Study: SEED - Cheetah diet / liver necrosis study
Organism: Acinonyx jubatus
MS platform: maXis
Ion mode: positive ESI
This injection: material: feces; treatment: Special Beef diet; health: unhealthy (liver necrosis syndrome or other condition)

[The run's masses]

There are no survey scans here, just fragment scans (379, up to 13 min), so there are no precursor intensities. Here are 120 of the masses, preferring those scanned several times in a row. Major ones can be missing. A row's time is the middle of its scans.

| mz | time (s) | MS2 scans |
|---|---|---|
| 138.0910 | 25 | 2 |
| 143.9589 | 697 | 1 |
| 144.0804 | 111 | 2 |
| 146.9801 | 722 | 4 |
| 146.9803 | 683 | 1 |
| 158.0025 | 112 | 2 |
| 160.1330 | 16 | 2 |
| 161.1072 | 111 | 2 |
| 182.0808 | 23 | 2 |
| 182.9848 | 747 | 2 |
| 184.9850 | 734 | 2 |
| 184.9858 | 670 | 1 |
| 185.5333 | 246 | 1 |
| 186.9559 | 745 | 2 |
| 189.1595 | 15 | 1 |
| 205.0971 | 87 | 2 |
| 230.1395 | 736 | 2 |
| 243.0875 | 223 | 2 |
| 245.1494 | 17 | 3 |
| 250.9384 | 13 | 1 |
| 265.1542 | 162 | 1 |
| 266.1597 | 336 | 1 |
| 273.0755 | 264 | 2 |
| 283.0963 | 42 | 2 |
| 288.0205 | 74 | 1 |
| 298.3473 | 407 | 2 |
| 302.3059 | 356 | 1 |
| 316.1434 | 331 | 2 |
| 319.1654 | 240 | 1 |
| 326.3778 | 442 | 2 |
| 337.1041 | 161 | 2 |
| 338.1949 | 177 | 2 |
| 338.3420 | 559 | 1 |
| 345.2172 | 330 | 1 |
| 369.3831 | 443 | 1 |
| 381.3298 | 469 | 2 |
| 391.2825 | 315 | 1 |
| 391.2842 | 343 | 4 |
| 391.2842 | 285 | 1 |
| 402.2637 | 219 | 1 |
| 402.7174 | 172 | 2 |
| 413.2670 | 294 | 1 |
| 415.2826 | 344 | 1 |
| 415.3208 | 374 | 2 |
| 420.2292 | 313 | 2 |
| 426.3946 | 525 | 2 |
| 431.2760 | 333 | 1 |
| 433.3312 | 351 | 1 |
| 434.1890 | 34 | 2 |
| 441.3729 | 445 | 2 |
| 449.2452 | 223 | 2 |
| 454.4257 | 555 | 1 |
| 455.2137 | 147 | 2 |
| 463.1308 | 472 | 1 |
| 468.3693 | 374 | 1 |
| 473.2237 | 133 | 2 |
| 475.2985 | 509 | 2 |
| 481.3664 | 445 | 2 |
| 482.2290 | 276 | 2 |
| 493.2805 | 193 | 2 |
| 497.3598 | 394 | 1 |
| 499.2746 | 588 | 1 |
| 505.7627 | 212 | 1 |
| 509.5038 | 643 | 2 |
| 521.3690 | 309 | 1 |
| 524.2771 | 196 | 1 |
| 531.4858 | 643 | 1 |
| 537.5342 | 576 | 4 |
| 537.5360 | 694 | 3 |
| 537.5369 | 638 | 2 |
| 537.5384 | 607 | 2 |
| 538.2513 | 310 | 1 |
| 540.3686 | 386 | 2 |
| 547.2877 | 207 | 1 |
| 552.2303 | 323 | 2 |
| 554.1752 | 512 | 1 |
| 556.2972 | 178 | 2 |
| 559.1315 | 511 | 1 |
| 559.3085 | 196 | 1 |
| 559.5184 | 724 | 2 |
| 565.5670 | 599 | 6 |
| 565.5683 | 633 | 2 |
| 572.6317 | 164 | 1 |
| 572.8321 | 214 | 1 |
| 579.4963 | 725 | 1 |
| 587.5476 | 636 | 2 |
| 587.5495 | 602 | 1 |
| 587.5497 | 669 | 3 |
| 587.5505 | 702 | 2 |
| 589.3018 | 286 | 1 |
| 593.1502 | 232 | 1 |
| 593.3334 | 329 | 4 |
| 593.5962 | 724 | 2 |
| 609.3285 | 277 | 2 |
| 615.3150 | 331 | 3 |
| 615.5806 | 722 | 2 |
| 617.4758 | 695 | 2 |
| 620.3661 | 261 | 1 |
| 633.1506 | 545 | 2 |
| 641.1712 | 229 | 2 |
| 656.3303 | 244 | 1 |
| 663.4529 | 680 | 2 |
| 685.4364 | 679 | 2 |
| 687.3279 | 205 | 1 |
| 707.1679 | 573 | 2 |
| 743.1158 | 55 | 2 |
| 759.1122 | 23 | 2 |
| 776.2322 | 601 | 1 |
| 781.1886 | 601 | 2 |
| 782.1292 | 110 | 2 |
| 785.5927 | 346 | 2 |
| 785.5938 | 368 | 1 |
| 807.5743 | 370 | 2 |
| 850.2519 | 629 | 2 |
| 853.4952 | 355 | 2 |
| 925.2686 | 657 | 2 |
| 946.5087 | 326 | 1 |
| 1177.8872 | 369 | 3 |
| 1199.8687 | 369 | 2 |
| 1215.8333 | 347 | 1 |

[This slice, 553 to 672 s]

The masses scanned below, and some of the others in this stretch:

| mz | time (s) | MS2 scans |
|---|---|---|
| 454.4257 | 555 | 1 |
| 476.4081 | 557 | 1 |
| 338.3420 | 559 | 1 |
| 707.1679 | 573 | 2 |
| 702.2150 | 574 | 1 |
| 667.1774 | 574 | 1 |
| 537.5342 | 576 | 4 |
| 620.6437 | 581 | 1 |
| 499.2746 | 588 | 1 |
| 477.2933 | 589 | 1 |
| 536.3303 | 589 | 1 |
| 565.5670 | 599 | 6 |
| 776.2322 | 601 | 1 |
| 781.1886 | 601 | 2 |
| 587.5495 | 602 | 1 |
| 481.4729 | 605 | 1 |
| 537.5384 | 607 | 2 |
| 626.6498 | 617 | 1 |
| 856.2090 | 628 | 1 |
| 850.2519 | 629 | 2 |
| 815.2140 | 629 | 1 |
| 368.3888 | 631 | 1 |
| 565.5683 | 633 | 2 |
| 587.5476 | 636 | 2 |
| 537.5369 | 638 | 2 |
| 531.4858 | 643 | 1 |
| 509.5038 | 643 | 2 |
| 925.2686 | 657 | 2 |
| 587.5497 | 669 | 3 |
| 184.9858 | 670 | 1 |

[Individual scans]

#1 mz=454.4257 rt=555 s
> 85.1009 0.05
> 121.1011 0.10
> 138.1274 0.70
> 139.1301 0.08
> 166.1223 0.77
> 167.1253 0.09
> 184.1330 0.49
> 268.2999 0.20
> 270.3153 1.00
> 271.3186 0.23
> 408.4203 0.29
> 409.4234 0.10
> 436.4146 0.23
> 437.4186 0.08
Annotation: [M+H]+ of C28H55NO3; a weak lead is 10-(octadecylamino)-10-oxodecanoic acid, CCCCCCCCCCCCCCCCCCNC(=O)CCCCCCCCC(=O)O or something close to it. Confidence 0.69. Class: Fatty Acyls.
Peak formulas, by exact mass:
85.1009 = C6H13+
121.1011 = C9H13+
138.1274 = C9H16N+
166.1223 = C10H16NO+
184.1330 = C10H18NO2+
268.2999 = C18H38N+
270.3153 = C18H40N+
408.4203 = C27H54NO+ (CH2O2 lost)
436.4146 = C28H54NO2+ (H2O lost)

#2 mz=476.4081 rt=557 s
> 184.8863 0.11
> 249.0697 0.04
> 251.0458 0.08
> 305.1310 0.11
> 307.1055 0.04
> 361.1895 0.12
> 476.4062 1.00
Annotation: Comes out with scan 1, and the two masses fit one molecule, C28H55NO3, as [M+H]+ there and [M+Na]+ here. That would make the ion C28H55NNaO3+.

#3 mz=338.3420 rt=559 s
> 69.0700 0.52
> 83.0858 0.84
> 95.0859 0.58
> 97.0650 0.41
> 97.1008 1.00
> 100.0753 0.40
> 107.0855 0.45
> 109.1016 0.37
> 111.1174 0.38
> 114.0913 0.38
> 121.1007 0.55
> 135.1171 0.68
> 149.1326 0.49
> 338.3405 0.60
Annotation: C22H44NO+; most likely C22H43NO as [M+H]+. No structure assigned. Confidence 0.96. Class: Fatty Acyls.
Peak formulas, by exact mass:
69.0700 = C5H9+
83.0858 = C6H11+
95.0859 = C7H11+
97.0650 = C6H9O+
97.1008 = C7H13+
100.0753 = C5H10NO+
107.0855 = C8H11+
109.1016 = C8H13+
111.1174 = C8H15+
114.0913 = C6H12NO+
121.1007 = C9H13+
135.1171 = C10H15+
149.1326 = C11H17+
338.3405 = precursor

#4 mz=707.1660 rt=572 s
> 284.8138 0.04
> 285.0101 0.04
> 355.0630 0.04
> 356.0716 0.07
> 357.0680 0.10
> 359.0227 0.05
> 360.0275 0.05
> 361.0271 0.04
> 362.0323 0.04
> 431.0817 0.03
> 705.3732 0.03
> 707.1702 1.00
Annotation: Likely siloxane background ion. A better scan would help confirm this. Confidence 0.93.

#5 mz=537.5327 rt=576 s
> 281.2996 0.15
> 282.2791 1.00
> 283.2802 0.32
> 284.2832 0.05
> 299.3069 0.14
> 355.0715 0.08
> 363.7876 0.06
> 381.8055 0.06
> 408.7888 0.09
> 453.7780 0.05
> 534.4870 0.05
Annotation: [M+H]+ of C34H68N2O2; a weak lead is N-[2-(hexadecanoylamino)ethyl]hexadecanamide, CCCCCCCCCCCCCCCC(=O)NCCNC(=O)CCCCCCCCCCCCCCC or something close to it. Confidence 0.64. Class: Fatty Acyls.
Peak formulas, by exact mass:
282.2791 = C18H36NO+

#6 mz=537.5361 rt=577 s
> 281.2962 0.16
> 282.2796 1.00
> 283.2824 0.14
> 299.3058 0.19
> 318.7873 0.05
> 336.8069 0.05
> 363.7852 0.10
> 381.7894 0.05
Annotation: [M+H]+ of C34H68N2O2; a weak lead is N-[2-(hexadecanoylamino)ethyl]hexadecanamide, CCCCCCCCCCCCCCCC(=O)NCCNC(=O)CCCCCCCCCCCCCCC or something close to it. Confidence 0.64. Class: Fatty Acyls.
Peak formulas, by exact mass:
282.2796 = C18H36NO+
299.3058 = C18H39N2O+

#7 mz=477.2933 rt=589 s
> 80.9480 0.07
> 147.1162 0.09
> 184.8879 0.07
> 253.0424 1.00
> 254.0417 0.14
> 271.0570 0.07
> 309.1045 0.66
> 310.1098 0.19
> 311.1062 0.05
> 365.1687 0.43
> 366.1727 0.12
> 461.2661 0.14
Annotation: Candidate ion formulas, none certain: C24H42N2NaO6+ 0.20. Small ions: 147.1162 C11H15+.

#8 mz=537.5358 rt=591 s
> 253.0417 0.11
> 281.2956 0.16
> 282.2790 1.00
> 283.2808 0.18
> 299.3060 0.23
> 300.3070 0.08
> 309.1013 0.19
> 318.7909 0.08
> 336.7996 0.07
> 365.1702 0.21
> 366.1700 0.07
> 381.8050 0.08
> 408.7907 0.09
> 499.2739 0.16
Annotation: Likely N-[2-(hexadecanoylamino)ethyl]hexadecanamide, CCCCCCCCCCCCCCCC(=O)NCCNC(=O)CCCCCCCCCCCCCCC or a close isomer (C34H68N2O2, [M+H]+). Confidence 0.71. Class: Fatty Acyls.
Peak formulas, by exact mass:
281.2956 = C18H37N2+
282.2790 = C18H36NO+
299.3060 = C18H39N2O+

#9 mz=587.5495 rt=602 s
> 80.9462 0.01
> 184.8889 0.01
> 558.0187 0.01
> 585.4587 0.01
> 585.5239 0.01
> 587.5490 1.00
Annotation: Ion formula C36H72N2NaO2+; adduct and structure open. This ion alone may not settle the call.

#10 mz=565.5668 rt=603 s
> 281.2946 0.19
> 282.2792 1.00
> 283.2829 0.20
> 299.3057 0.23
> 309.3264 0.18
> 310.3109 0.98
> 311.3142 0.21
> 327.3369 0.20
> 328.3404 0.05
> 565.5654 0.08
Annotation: Likely N-[2-(hexadecanoylamino)ethyl]octadecanamide, CCCCCCCCCCCCCCCCCC(=O)NCCNC(=O)CCCCCCCCCCCCCCC or a close isomer (C36H72N2O2, [M+H]+). Confidence 0.73. Class: Fatty Acyls.
Peak formulas, by exact mass:
281.2946 = C18H37N2+
282.2792 = C18H36NO+
299.3057 = C18H39N2O+
309.3264 = C20H41N2+
310.3109 = C20H40NO+
327.3369 = C20H43N2O+
565.5654 = precursor

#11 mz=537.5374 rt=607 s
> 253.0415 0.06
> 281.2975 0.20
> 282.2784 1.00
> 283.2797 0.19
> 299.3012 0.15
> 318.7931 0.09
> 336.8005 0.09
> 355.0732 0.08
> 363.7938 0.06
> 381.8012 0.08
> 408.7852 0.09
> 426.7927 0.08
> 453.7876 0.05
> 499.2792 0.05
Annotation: [M+H]+ of C34H68N2O2; a weak lead is N-[2-(hexadecanoylamino)ethyl]hexadecanamide, CCCCCCCCCCCCCCCC(=O)NCCNC(=O)CCCCCCCCCCCCCCC or something close to it. A better scan would help confirm this. Confidence 0.63.
Peak formulas, by exact mass:
282.2784 = C18H36NO+

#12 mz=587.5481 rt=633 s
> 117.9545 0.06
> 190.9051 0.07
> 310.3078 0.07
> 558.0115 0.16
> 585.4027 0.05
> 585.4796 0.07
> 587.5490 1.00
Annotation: Ion formula C36H72N2NaO2+; adduct and structure open. This ion alone may not settle the call.

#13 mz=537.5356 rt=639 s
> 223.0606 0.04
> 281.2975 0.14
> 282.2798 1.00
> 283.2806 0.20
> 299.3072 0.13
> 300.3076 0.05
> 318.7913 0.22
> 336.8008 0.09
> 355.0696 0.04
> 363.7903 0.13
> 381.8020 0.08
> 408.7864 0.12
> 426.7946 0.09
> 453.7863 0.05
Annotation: [M+H]+ of C34H68N2O2; a weak lead is N-[2-(hexadecanoylamino)ethyl]hexadecanamide, CCCCCCCCCCCCCCCC(=O)NCCNC(=O)CCCCCCCCCCCCCCC or something close to it. Confidence 0.64. Class: Fatty Acyls.
Peak formulas, by exact mass:
282.2798 = C18H36NO+

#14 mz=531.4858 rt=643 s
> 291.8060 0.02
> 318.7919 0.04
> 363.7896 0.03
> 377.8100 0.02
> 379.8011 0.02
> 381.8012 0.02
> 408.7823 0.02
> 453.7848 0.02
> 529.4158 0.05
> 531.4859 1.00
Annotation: Ion formula C32H64N2NaO2+; adduct and structure open. This ion alone may not settle the call.

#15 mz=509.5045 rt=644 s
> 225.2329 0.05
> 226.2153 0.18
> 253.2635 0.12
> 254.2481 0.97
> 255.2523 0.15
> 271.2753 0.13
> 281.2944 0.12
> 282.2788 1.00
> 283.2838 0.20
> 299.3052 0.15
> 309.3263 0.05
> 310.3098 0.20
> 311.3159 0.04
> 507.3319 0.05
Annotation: [M+H]+ of C32H64N2O2; a weak lead is N-[2-(tetradecanoylamino)ethyl]hexadecanamide, CCCCCCCCCCCCCCCC(=O)NCCNC(=O)CCCCCCCCCCCCC or something close to it. Confidence 0.50. Class: Fatty Acyls.
Peak formulas, by exact mass:
225.2329 = C14H29N2+
226.2153 = C14H28NO+
253.2635 = C16H33N2+
254.2481 = C16H32NO+
281.2944 = C18H37N2+
282.2788 = C18H36NO+
299.3052 = C18H39N2O+
309.3263 = C20H41N2+
310.3098 = C20H40NO+

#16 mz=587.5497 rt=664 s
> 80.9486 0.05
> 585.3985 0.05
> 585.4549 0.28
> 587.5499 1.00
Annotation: Likely inorganic or metal-containing ion. A better scan would help confirm this. Confidence 0.78.

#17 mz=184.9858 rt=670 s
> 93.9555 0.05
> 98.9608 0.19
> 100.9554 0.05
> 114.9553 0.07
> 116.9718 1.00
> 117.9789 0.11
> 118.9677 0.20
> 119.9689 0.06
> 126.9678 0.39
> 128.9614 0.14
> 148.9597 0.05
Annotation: Likely inorganic or metal-containing ion. Confidence 0.80.

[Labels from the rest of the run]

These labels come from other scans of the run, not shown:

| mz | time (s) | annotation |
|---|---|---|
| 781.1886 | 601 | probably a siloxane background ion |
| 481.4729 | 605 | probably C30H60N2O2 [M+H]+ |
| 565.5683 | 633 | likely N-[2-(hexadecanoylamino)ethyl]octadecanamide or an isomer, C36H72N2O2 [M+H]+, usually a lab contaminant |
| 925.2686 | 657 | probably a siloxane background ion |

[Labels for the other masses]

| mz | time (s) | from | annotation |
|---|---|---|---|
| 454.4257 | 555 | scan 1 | tentatively 10-(octadecylamino)-10-oxodecanoic acid or an isomer, C28H55NO3 [M+H]+, usually a lab contaminant |
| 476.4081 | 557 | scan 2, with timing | probably [M+Na]+ of the molecule that gives 454.4257 (tentatively 10-(octadecylamino)-10-oxodecanoic acid or an isomer), usually a lab contaminant |
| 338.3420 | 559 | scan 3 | probably C22H43NO [M+H]+ |
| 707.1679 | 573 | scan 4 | probably a siloxane background ion |
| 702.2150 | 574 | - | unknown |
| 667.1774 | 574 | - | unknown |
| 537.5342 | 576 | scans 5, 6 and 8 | likely N-[2-(hexadecanoylamino)ethyl]hexadecanamide or an isomer, C34H68N2O2 [M+H]+, usually a lab contaminant |
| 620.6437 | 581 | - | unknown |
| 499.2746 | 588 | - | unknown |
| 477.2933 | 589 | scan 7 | unknown |
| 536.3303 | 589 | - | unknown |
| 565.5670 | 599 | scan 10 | likely N-[2-(hexadecanoylamino)ethyl]octadecanamide or an isomer, C36H72N2O2 [M+H]+, usually a lab contaminant |
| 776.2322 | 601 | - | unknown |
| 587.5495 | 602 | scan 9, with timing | probably [M+Na]+ of the molecule that gives 565.5670 (likely N-[2-(hexadecanoylamino)ethyl]octadecanamide or an isomer), usually a lab contaminant |
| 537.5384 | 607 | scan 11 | tentatively N-[2-(hexadecanoylamino)ethyl]hexadecanamide or an isomer, C34H68N2O2 [M+H]+, usually a lab contaminant |
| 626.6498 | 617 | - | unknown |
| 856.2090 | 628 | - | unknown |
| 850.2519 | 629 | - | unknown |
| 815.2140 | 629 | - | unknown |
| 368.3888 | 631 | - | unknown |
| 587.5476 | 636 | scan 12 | probably C36H72N2NaO2+ |
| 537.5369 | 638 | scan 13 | tentatively N-[2-(hexadecanoylamino)ethyl]hexadecanamide or an isomer, C34H68N2O2 [M+H]+, usually a lab contaminant |
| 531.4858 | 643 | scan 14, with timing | probably [M+Na]+ of the molecule that gives 509.5038 (C32H64N2O2), usually a lab contaminant |
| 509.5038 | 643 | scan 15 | tentatively N-[2-(tetradecanoylamino)ethyl]hexadecanamide or an isomer, C32H64N2O2 [M+H]+, usually a lab contaminant |
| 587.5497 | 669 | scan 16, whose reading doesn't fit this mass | unknown |
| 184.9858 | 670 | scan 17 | probably an inorganic or metal-containing ion |

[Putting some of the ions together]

- At 555 s, 2 masses probably come from one molecule, tentatively 10-(octadecylamino)-10-oxodecanoic acid or an isomer (C28H55NO3), usually a lab contaminant: 454.4257 [M+H]+ and 476.4081 [M+Na]+.
- At 599 s, 2 masses probably come from one molecule, likely N-[2-(hexadecanoylamino)ethyl]octadecanamide or an isomer (C36H72N2O2), usually a lab contaminant: 565.5670 [M+H]+ and 587.5495 [M+Na]+.
- At 643 s, 2 masses probably come from one molecule, tentatively N-[2-(tetradecanoylamino)ethyl]hexadecanamide or an isomer (C32H64N2O2), usually a lab contaminant: 509.5038 [M+H]+ and 531.4858 [M+Na]+.